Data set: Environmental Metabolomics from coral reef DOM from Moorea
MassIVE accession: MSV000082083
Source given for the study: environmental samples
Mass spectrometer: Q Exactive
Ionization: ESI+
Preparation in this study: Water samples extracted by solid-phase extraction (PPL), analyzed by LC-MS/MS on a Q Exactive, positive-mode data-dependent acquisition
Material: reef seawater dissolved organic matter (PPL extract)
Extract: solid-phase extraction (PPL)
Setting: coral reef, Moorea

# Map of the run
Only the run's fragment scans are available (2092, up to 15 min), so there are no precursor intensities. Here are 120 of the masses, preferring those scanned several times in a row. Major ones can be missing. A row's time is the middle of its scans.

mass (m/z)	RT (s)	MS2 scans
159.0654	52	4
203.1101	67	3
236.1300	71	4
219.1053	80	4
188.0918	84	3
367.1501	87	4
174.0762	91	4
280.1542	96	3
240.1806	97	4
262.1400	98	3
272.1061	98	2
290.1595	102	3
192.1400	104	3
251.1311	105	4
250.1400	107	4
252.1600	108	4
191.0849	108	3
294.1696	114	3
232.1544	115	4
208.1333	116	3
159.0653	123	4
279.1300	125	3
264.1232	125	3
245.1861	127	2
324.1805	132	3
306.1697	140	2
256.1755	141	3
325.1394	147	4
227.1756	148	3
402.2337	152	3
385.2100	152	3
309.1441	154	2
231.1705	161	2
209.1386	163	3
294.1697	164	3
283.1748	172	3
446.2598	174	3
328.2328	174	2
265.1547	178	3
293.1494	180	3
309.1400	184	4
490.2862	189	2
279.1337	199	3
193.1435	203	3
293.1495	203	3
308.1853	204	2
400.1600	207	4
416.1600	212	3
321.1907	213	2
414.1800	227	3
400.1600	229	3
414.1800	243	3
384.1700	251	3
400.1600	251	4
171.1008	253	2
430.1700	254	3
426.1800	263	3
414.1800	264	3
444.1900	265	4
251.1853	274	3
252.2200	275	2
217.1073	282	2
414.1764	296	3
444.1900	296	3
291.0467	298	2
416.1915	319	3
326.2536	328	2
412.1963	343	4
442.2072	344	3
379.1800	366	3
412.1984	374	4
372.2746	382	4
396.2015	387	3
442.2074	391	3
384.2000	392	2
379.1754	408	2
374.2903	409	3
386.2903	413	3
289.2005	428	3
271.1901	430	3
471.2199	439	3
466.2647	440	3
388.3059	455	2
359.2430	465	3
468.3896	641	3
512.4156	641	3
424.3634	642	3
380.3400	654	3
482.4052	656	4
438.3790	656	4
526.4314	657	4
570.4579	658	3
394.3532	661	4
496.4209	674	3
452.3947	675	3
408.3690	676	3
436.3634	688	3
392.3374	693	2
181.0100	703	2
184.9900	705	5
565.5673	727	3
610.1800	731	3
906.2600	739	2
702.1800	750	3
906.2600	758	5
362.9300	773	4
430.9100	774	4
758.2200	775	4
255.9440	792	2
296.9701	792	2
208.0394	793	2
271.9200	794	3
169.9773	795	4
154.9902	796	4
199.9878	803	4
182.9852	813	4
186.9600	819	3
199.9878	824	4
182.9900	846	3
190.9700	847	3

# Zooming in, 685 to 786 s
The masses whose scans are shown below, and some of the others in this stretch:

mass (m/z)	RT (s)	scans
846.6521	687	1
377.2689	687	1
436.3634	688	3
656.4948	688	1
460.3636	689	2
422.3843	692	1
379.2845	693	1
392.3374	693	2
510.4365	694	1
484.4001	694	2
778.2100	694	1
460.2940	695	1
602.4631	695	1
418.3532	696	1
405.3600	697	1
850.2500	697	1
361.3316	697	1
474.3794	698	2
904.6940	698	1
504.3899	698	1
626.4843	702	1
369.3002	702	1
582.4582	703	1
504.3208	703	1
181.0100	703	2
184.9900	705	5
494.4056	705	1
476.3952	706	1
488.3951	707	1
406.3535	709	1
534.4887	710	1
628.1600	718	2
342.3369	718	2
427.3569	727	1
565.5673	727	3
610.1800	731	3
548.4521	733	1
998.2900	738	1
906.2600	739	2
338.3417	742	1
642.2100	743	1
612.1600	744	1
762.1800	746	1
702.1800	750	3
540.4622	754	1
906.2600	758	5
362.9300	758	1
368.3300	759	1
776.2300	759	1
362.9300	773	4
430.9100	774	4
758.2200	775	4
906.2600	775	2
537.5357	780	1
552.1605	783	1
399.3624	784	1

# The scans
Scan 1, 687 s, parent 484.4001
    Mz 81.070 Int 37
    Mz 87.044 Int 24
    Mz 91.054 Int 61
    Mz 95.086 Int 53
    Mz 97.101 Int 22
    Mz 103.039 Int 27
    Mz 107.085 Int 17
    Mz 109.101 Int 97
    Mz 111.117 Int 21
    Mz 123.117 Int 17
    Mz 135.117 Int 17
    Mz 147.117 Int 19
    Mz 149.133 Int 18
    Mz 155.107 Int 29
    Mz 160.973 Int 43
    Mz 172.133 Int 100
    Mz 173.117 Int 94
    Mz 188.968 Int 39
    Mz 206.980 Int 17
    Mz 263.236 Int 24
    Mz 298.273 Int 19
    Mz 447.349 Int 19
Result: Best ion formula, uncertain: C28H54NO5+. (p = 0.90).
Annotated peaks:
298.273 C18H36NO2+ (C10H18O3 lost)
263.236 C18H31O+
173.117 C9H17O3+
172.133 C9H18NO2+
155.107 C9H15O2+
149.133 C11H17+
147.117 C11H15+
135.117 C10H15+
123.117 C9H15+
111.117 C8H15+
109.101 C8H13+
107.085 C8H11+
103.039 C4H7O3+
97.101 C7H13+
95.086 C7H11+
91.054 C7H7+
87.044 C4H7O2+
81.070 C6H9+

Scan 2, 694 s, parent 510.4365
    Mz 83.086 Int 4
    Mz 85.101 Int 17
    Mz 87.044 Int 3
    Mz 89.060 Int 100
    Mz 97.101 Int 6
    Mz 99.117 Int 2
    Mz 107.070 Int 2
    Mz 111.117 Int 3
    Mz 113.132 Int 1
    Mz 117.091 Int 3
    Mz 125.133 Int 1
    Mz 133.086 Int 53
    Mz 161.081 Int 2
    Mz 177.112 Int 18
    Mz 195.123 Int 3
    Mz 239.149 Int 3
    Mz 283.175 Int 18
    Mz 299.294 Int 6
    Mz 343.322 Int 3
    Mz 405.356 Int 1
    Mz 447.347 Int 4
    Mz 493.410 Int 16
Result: Tentatively CCCCCCCCCCCCCCCOCCOCCOCCOCCOCCOCCO or a related isomer (C27H56O7, [M+NH4]+). (p = 0.50). Likely class: Organooxygen compounds.
Annotated peaks:
493.410 C27H57O7+ (NH3 lost)
283.175 C12H27O7+
97.101 C7H13+
85.101 C6H13+
83.086 C6H11+

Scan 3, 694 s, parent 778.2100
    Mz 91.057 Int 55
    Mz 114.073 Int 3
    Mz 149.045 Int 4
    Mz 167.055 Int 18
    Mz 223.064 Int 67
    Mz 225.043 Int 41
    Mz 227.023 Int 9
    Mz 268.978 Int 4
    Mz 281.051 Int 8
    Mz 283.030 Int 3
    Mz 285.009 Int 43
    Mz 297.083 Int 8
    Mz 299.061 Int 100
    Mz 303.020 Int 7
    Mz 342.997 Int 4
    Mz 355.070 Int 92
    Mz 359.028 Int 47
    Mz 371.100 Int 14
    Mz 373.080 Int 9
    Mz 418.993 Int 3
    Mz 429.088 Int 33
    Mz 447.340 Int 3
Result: Reads as siloxane background ion. (p = 0.95)

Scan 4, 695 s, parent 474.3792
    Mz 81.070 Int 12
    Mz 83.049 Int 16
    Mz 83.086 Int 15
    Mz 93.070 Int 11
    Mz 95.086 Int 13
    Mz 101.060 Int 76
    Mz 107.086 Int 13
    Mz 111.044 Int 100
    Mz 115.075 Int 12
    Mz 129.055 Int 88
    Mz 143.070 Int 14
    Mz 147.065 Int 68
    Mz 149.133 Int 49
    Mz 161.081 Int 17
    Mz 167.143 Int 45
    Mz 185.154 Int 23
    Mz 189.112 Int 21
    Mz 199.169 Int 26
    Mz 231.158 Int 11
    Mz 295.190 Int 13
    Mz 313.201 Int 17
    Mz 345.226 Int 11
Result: Tentatively 6-(2-octadecanoyloxyethoxy)-6-oxohexanoic acid, CCCCCCCCCCCCCCCCCC(=O)OCCOC(=O)CCCCC(=O)O or a related isomer (C26H48O6, [M+NH4]+). (p = 0.50). Likely class: Fatty Acyls.
Annotated peaks:
345.226 C18H33O6+ (C8H19N lost)
199.169 C12H23O2+
189.112 C9H17O4+
185.154 C11H21O2+
167.143 C11H19O+
161.081 C7H13O4+
149.133 C11H17+
147.065 C6H11O4+
143.070 C7H11O3+
129.055 C6H9O3+
115.075 C6H11O2+
111.044 C6H7O2+
107.086 C8H11+
101.060 C5H9O2+
95.086 C7H11+
93.070 C7H9+
83.086 C6H11+
83.049 C5H7O+
81.070 C6H9+

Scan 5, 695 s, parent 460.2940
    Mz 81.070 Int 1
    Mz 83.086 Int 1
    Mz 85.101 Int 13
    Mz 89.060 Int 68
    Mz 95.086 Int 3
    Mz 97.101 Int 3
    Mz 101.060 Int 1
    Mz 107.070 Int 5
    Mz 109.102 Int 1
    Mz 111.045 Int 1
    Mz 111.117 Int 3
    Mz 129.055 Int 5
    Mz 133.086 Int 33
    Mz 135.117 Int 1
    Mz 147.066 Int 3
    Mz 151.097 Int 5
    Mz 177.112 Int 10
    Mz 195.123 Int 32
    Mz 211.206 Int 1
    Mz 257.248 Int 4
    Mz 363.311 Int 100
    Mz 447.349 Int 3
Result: Likely CCCCCCCCCCCCOCCOCCOCCOCCOS(=O)(=O)O or a close isomer (C20H42O8S, [M+NH4]+). (p = 0.75). Likely class: Organic sulfuric acids and derivatives.
Annotated peaks:
363.311 C20H43O5+ (H3NO3S lost)
195.123 C8H19O5+
177.112 C8H17O4+
151.097 C6H15O4+
133.086 C6H13O3+
129.055 C6H9O3+
107.070 C4H11O3+
89.060 C4H9O2+
85.101 C6H13+

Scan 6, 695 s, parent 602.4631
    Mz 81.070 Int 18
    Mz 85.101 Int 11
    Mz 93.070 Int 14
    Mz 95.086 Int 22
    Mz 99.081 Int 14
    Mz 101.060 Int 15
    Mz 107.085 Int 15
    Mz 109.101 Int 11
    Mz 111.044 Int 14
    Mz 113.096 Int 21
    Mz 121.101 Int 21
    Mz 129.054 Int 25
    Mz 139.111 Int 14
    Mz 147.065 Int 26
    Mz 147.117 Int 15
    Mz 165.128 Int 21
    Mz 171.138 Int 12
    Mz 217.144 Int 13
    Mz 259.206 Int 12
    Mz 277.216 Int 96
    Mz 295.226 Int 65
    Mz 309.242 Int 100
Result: Best ion formula, uncertain: C33H64NO8+. (p = 0.75).
Annotated peaks:
309.242 C19H33O3+
295.226 C18H31O3+
277.216 C18H29O2+
259.206 C18H27O+
217.144 C11H21O4+
171.138 C10H19O2+
165.128 C11H17O+
147.117 C11H15+
147.065 C6H11O4+
139.111 C9H15O+
129.054 C6H9O3+
121.101 C9H13+
113.096 C7H13O+
111.044 C6H7O2+
109.101 C8H13+
107.085 C8H11+
101.060 C5H9O2+
99.081 C6H11O+
95.086 C7H11+
93.070 C7H9+
85.101 C6H13+
81.070 C6H9+

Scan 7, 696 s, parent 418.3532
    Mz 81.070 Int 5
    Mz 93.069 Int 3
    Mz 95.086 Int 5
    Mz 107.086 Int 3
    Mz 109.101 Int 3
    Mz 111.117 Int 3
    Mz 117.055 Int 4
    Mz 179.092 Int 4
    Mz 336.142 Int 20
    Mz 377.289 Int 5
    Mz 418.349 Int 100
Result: Low-mass fragments fit 117.055 C5H9O3+, 111.117 C8H15+, 109.101 C8H13+, 107.086 C8H11+, 95.086 C7H11+, 81.070 C6H9+.

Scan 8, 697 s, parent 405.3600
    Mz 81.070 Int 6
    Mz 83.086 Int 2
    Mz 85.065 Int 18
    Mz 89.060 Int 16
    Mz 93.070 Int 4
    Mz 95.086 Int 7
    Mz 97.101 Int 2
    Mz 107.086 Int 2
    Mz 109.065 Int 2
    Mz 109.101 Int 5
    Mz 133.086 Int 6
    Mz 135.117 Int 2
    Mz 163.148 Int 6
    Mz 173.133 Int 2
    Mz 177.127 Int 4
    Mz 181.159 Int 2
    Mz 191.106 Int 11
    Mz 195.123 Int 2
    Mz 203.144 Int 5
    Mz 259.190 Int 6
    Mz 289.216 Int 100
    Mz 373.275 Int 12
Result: Low-mass fragments fit 163.148 C12H19+, 133.086 C6H13O3+, 95.086 C7H11+, 89.060 C4H9O2+, 85.065 C5H9O+, 81.070 C6H9+.

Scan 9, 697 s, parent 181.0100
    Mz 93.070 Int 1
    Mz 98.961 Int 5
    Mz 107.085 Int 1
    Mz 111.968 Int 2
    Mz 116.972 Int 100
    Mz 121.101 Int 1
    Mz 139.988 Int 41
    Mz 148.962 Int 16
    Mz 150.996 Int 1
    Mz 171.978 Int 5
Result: Reads as inorganic or metal-containing ion. (p = 0.80)

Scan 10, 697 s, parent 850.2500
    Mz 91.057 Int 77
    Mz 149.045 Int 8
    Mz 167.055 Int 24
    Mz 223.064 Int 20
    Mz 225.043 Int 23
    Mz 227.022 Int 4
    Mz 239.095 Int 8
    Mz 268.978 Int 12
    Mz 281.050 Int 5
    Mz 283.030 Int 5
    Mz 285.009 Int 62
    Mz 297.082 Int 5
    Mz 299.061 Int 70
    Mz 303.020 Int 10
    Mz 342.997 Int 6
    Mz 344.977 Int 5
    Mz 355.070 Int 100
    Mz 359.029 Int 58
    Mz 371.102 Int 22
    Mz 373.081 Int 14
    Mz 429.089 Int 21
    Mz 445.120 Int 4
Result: Reads as siloxane background ion. (p = 0.95)

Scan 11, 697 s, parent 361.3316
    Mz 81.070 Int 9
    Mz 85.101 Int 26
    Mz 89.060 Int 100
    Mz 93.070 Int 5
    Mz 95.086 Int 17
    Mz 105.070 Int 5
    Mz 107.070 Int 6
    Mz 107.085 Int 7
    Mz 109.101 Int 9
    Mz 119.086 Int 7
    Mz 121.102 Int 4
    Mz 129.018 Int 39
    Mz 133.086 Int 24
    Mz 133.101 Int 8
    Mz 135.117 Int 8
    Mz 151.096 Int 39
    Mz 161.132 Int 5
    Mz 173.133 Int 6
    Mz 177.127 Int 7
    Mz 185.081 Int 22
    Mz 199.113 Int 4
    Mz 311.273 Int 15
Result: Tentatively 2-[2-(2-pentadecoxyethoxy)ethoxy]ethanol, CCCCCCCCCCCCCCCOCCOCCOCCO or a related isomer (C21H44O4, [M+H]+). (p = 0.52). Likely class: Organooxygen compounds.
Annotated peaks:
161.132 C12H17+
151.096 C6H15O4+
135.117 C10H15+
133.101 C10H13+
121.102 C9H13+
119.086 C9H11+
109.101 C8H13+
107.085 C8H11+
107.070 C4H11O3+
105.070 C8H9+
95.086 C7H11+
93.070 C7H9+
85.101 C6H13+
81.070 C6H9+
Possible structures for C21H44O4 [M+H]+ (probability):
2-[2-(2-pentadecoxyethoxy)ethoxy]ethanol, CCCCCCCCCCCCCCCOCCOCCOCCO (0.43)
something else (0.57)

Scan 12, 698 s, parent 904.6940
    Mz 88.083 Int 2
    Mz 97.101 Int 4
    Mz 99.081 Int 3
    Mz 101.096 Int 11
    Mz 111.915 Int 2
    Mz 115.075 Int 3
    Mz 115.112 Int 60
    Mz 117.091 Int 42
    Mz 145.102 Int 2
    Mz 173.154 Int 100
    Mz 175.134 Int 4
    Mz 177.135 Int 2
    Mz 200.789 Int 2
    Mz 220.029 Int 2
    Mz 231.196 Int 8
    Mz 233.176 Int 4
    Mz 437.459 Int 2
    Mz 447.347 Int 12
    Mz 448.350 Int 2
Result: Best ion formula, uncertain: C46H98NO15+. (p = 0.66). Likely class: Organooxygen compounds.
Annotated peaks:
447.347 C28H47O4+
231.196 C13H27O3+
173.154 C10H21O2+
117.091 C6H13O2+
115.112 C7H15O+
101.096 C6H13O+
97.101 C7H13+
Possible structures for C46H94O15 [M+NH4]+ (probability):
CCCCOCC(C)OCC(C)OCC(C)OCC(C)OCC(C)OCC(C)OCC(C)OCC(C)OCC(C)OCC(C)OCC(C)OCC(C)OCC(C)OCC(C)O (0.43)
CCCCOC(C)COC(C)COC(C)COC(C)COC(C)COC(C)COC(C)COC(C)COC(C)COC(C)COC(C)COC(C)COC(C)COC(C)CO (0.09)
something else (0.48)

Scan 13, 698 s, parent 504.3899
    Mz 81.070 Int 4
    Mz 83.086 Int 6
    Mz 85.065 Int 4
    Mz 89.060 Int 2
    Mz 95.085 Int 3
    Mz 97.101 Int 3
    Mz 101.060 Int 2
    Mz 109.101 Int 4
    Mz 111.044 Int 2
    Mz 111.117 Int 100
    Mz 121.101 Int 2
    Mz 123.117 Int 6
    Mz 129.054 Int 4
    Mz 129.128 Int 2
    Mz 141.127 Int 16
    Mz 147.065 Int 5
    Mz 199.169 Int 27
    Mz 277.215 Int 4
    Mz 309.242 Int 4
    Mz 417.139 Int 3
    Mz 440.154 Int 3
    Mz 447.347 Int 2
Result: The ion is C27H54NO7+. This ion alone may not settle the call. (p = 0.91).
Annotated peaks:
277.215 C18H29O2+
199.169 C12H23O2+
147.065 C6H11O4+
141.127 C9H17O+
129.054 C6H9O3+
123.117 C9H15+
111.117 C8H15+
83.086 C6H11+
81.070 C6H9+

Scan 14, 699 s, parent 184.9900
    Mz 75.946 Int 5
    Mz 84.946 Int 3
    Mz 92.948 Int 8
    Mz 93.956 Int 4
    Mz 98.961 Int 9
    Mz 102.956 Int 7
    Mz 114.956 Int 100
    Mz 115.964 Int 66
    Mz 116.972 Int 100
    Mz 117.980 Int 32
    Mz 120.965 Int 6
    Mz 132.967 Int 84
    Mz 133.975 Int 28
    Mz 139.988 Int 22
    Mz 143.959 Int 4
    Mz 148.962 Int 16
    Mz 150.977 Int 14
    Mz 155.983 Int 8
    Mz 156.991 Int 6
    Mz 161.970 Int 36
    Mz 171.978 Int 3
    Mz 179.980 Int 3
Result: Reads as inorganic or metal-containing ion. (p = 0.80)

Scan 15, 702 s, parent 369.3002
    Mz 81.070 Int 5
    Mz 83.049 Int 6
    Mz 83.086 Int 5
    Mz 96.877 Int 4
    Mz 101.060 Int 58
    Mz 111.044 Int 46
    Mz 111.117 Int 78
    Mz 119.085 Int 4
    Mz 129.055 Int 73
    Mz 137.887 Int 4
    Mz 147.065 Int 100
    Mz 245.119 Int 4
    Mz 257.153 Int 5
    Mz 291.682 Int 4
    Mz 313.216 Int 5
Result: C22H41O4+; most likely C22H40O4 as [M+H]+. No structure assigned. (p = 0.94). Likely class: Fatty Acyls.
Annotated peaks:
147.065 C6H11O4+
129.055 C6H9O3+
119.085 C9H11+
111.117 C8H15+
111.044 C6H7O2+
101.060 C5H9O2+
83.086 C6H11+
83.049 C5H7O+
81.070 C6H9+

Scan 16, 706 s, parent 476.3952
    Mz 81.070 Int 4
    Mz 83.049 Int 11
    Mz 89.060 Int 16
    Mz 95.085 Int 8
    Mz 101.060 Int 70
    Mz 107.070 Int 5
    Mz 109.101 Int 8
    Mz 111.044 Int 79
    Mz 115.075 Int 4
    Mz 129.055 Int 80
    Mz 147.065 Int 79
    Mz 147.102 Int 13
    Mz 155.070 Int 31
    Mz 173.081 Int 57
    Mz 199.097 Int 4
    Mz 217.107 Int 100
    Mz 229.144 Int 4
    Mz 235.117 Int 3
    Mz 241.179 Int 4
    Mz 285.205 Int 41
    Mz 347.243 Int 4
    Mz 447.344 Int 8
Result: C26H54NO6+; most likely C26H50O6 as [M+NH4]+. No structure assigned. (p = 0.98).
Annotated peaks:
347.243 C18H35O6+ (C8H19N lost)
241.179 C14H25O3+
229.144 C12H21O4+
217.107 C10H17O5+
199.097 C10H15O4+
173.081 C8H13O4+
155.070 C8H11O3+
147.102 C7H15O3+
147.065 C6H11O4+
129.055 C6H9O3+
115.075 C6H11O2+
111.044 C6H7O2+
109.101 C8H13+
107.070 C4H11O3+
101.060 C5H9O2+
95.085 C7H11+
83.049 C5H7O+

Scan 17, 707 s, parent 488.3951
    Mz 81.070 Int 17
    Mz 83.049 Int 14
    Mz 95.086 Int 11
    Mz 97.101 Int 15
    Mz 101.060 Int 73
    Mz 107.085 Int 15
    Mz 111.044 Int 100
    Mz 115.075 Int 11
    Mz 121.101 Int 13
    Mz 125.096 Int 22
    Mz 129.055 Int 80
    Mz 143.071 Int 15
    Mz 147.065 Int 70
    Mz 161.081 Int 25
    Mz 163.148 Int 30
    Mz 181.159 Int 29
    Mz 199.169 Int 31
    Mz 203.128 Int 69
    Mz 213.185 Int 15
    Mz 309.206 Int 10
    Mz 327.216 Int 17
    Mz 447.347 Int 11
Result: C27H54NO6+; most likely C27H50O6 as [M+NH4]+. No structure assigned. (p = 0.91).
Annotated peaks:
213.185 C13H25O2+
203.128 C10H19O4+
199.169 C12H23O2+
181.159 C12H21O+
163.148 C12H19+
161.081 C7H13O4+
147.065 C6H11O4+
143.071 C7H11O3+
129.055 C6H9O3+
125.096 C8H13O+
121.101 C9H13+
115.075 C6H11O2+
111.044 C6H7O2+
107.085 C8H11+
101.060 C5H9O2+
97.101 C7H13+
95.086 C7H11+
83.049 C5H7O+
81.070 C6H9+

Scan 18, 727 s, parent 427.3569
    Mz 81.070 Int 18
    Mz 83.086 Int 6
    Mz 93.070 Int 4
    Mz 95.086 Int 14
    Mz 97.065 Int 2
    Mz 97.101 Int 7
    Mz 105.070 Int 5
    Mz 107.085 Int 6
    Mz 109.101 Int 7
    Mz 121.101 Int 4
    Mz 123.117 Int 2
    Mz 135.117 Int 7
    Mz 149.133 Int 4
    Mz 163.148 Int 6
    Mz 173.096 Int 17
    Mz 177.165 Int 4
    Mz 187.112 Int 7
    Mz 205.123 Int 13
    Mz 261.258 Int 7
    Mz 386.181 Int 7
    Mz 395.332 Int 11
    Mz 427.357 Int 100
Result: The ion is C29H47O2+. (p = 1.00).
Annotated peaks:
427.357 C29H47O2+ (precursor)
395.332 C28H43O+ (CH4O lost)
261.258 C19H33+ (C10H14O2 lost)
205.123 C13H17O2+
187.112 C13H15O+
177.165 C13H21+
173.096 C12H13O+
163.148 C12H19+
149.133 C11H17+
135.117 C10H15+
123.117 C9H15+
121.101 C9H13+
109.101 C8H13+
107.085 C8H11+
105.070 C8H9+
97.101 C7H13+
97.065 C6H9O+
95.086 C7H11+
93.070 C7H9+
83.086 C6H11+
81.070 C6H9+

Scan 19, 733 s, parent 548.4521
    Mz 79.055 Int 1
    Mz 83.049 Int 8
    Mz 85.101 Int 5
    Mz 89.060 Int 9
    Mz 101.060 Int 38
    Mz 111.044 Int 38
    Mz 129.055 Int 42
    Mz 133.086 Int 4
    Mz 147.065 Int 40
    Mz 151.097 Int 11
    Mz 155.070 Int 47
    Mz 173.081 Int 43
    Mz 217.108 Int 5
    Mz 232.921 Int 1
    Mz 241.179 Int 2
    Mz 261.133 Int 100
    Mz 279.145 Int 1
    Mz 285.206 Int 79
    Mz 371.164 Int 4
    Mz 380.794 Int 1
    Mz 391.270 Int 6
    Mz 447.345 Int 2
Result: C30H62NO7+; most likely C30H58O7 as [M+NH4]+. No structure assigned. (p = 0.99). Likely class: Fatty Acyls.
Annotated peaks:
391.270 C20H39O7+ (C10H23N lost)
285.206 C16H29O4+
261.133 C12H21O6+
173.081 C8H13O4+
155.070 C8H11O3+
151.097 C6H15O4+
147.065 C6H11O4+
129.055 C6H9O3+
111.044 C6H7O2+
101.060 C5H9O2+
85.101 C6H13+
83.049 C5H7O+

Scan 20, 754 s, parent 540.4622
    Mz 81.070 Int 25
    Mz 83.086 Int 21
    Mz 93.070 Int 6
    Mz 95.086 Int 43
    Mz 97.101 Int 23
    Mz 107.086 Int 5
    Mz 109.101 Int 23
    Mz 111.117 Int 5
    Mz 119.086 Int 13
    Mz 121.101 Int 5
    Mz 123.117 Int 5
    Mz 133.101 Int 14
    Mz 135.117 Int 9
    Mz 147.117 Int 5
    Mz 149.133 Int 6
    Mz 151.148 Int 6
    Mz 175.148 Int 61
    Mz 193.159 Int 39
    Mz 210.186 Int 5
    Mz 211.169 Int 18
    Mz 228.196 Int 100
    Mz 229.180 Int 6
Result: Best ion formula, uncertain: C32H62NO5+. (p = 0.76).
Annotated peaks:
229.180 C13H25O3+
228.196 C13H26NO2+
211.169 C13H23O2+
210.186 C13H24NO+
193.159 C13H21O+
175.148 C13H19+
151.148 C11H19+
149.133 C11H17+
147.117 C11H15+
135.117 C10H15+
133.101 C10H13+
123.117 C9H15+
121.101 C9H13+
119.086 C9H11+
111.117 C8H15+
109.101 C8H13+
107.086 C8H11+
97.101 C7H13+
95.086 C7H11+
93.070 C7H9+
83.086 C6H11+
81.070 C6H9+

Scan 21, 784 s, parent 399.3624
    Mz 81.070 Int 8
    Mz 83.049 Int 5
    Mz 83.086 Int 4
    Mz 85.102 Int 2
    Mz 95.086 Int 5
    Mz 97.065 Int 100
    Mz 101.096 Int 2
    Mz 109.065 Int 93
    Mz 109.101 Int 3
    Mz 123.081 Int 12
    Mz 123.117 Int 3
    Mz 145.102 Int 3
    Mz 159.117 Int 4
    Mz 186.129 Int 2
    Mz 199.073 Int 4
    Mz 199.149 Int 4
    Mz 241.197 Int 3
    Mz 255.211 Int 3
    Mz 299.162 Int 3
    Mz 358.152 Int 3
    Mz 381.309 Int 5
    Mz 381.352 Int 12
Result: [M+H]+ of C28H46O; best candidate, uncertain: campest-4-en-3-one, CC(C)C(C)CCC(C)C1CCC2C3CCC4=CC(=O)CCC4(C)C3CCC12C. (p = 0.68). Likely class: Steroids and steroid derivatives.
Annotated peaks:
381.352 C28H45+ (H2O lost)
199.149 C15H19+
123.081 C8H11O+
109.065 C7H9O+
97.065 C6H9O+
95.086 C7H11+
83.086 C6H11+
83.049 C5H7O+
81.070 C6H9+
Possible structures for C28H46O [M+H]+ (probability):
campest-4-en-3-one, CC(C)C(C)CCC(C)C1CCC2C3CCC4=CC(=O)CCC4(C)C3CCC12C (0.68)
CCC(C)CCCC(C)C1CCC2C3CCC4=CC(=O)CCC4(C)C3CCC12C (0.03)
something else (0.29)

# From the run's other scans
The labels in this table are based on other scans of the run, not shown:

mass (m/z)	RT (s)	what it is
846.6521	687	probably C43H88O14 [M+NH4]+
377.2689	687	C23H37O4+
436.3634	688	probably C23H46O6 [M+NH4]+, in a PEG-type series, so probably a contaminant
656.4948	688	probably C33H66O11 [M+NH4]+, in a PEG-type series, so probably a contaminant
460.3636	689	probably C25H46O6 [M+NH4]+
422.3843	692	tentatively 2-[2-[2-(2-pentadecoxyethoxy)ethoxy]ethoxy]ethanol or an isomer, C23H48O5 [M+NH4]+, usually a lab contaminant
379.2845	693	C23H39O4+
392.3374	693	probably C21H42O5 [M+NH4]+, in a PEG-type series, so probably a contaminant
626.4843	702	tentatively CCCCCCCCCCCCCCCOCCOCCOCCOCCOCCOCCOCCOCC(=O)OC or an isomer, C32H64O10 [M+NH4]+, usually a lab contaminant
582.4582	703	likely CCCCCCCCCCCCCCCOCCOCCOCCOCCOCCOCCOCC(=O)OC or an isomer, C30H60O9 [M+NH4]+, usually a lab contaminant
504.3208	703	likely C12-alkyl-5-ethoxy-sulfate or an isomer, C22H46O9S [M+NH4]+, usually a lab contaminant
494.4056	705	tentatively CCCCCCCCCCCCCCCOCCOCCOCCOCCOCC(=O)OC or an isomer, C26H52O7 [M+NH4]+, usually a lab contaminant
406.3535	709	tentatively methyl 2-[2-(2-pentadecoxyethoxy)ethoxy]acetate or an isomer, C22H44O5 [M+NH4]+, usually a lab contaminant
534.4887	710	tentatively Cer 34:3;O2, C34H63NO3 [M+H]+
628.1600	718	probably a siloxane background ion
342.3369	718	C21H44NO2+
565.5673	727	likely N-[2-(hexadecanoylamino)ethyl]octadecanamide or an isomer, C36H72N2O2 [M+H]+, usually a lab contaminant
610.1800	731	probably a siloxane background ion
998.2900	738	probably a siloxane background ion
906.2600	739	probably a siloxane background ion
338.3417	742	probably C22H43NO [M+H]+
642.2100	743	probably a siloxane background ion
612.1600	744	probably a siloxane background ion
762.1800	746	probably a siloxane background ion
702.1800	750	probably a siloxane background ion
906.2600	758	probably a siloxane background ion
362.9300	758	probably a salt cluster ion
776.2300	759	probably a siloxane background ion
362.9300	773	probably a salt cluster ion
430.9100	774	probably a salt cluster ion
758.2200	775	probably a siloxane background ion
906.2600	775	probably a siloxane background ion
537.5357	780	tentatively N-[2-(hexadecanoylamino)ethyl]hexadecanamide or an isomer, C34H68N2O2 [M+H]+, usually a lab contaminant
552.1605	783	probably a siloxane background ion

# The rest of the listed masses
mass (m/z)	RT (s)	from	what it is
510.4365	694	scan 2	tentatively CCCCCCCCCCCCCCCOCCOCCOCCOCCOCCOCCO or an isomer, C27H56O7 [M+NH4]+, usually a lab contaminant
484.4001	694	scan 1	tentatively C28H54NO5+
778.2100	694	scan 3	probably a siloxane background ion
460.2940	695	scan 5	likely CCCCCCCCCCCCOCCOCCOCCOCCOS(=O)(=O)O or an isomer, C20H42O8S [M+NH4]+, usually a lab contaminant
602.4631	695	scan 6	tentatively C33H64NO8+
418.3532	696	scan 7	not assigned
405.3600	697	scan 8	not assigned
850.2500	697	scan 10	probably a siloxane background ion
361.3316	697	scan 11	tentatively 2-[2-(2-pentadecoxyethoxy)ethoxy]ethanol or an isomer, C21H44O4 [M+H]+, usually a lab contaminant
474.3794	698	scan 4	tentatively 6-(2-octadecanoyloxyethoxy)-6-oxohexanoic acid or an isomer, C26H48O6 [M+NH4]+, usually a lab contaminant
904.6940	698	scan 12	tentatively C46H98NO15+
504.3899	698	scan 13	probably C27H54NO7+
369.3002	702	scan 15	probably C22H40O4 [M+H]+
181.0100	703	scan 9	probably an inorganic or metal-containing ion
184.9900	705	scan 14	probably an inorganic or metal-containing ion
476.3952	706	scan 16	probably C26H50O6 [M+NH4]+
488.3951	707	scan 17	probably C27H50O6 [M+NH4]+
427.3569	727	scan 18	C29H47O2+
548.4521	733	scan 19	probably C30H58O7 [M+NH4]+
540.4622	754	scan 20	tentatively C32H62NO5+
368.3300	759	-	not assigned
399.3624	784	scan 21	tentatively campest-4-en-3-one, C28H46O [M+H]+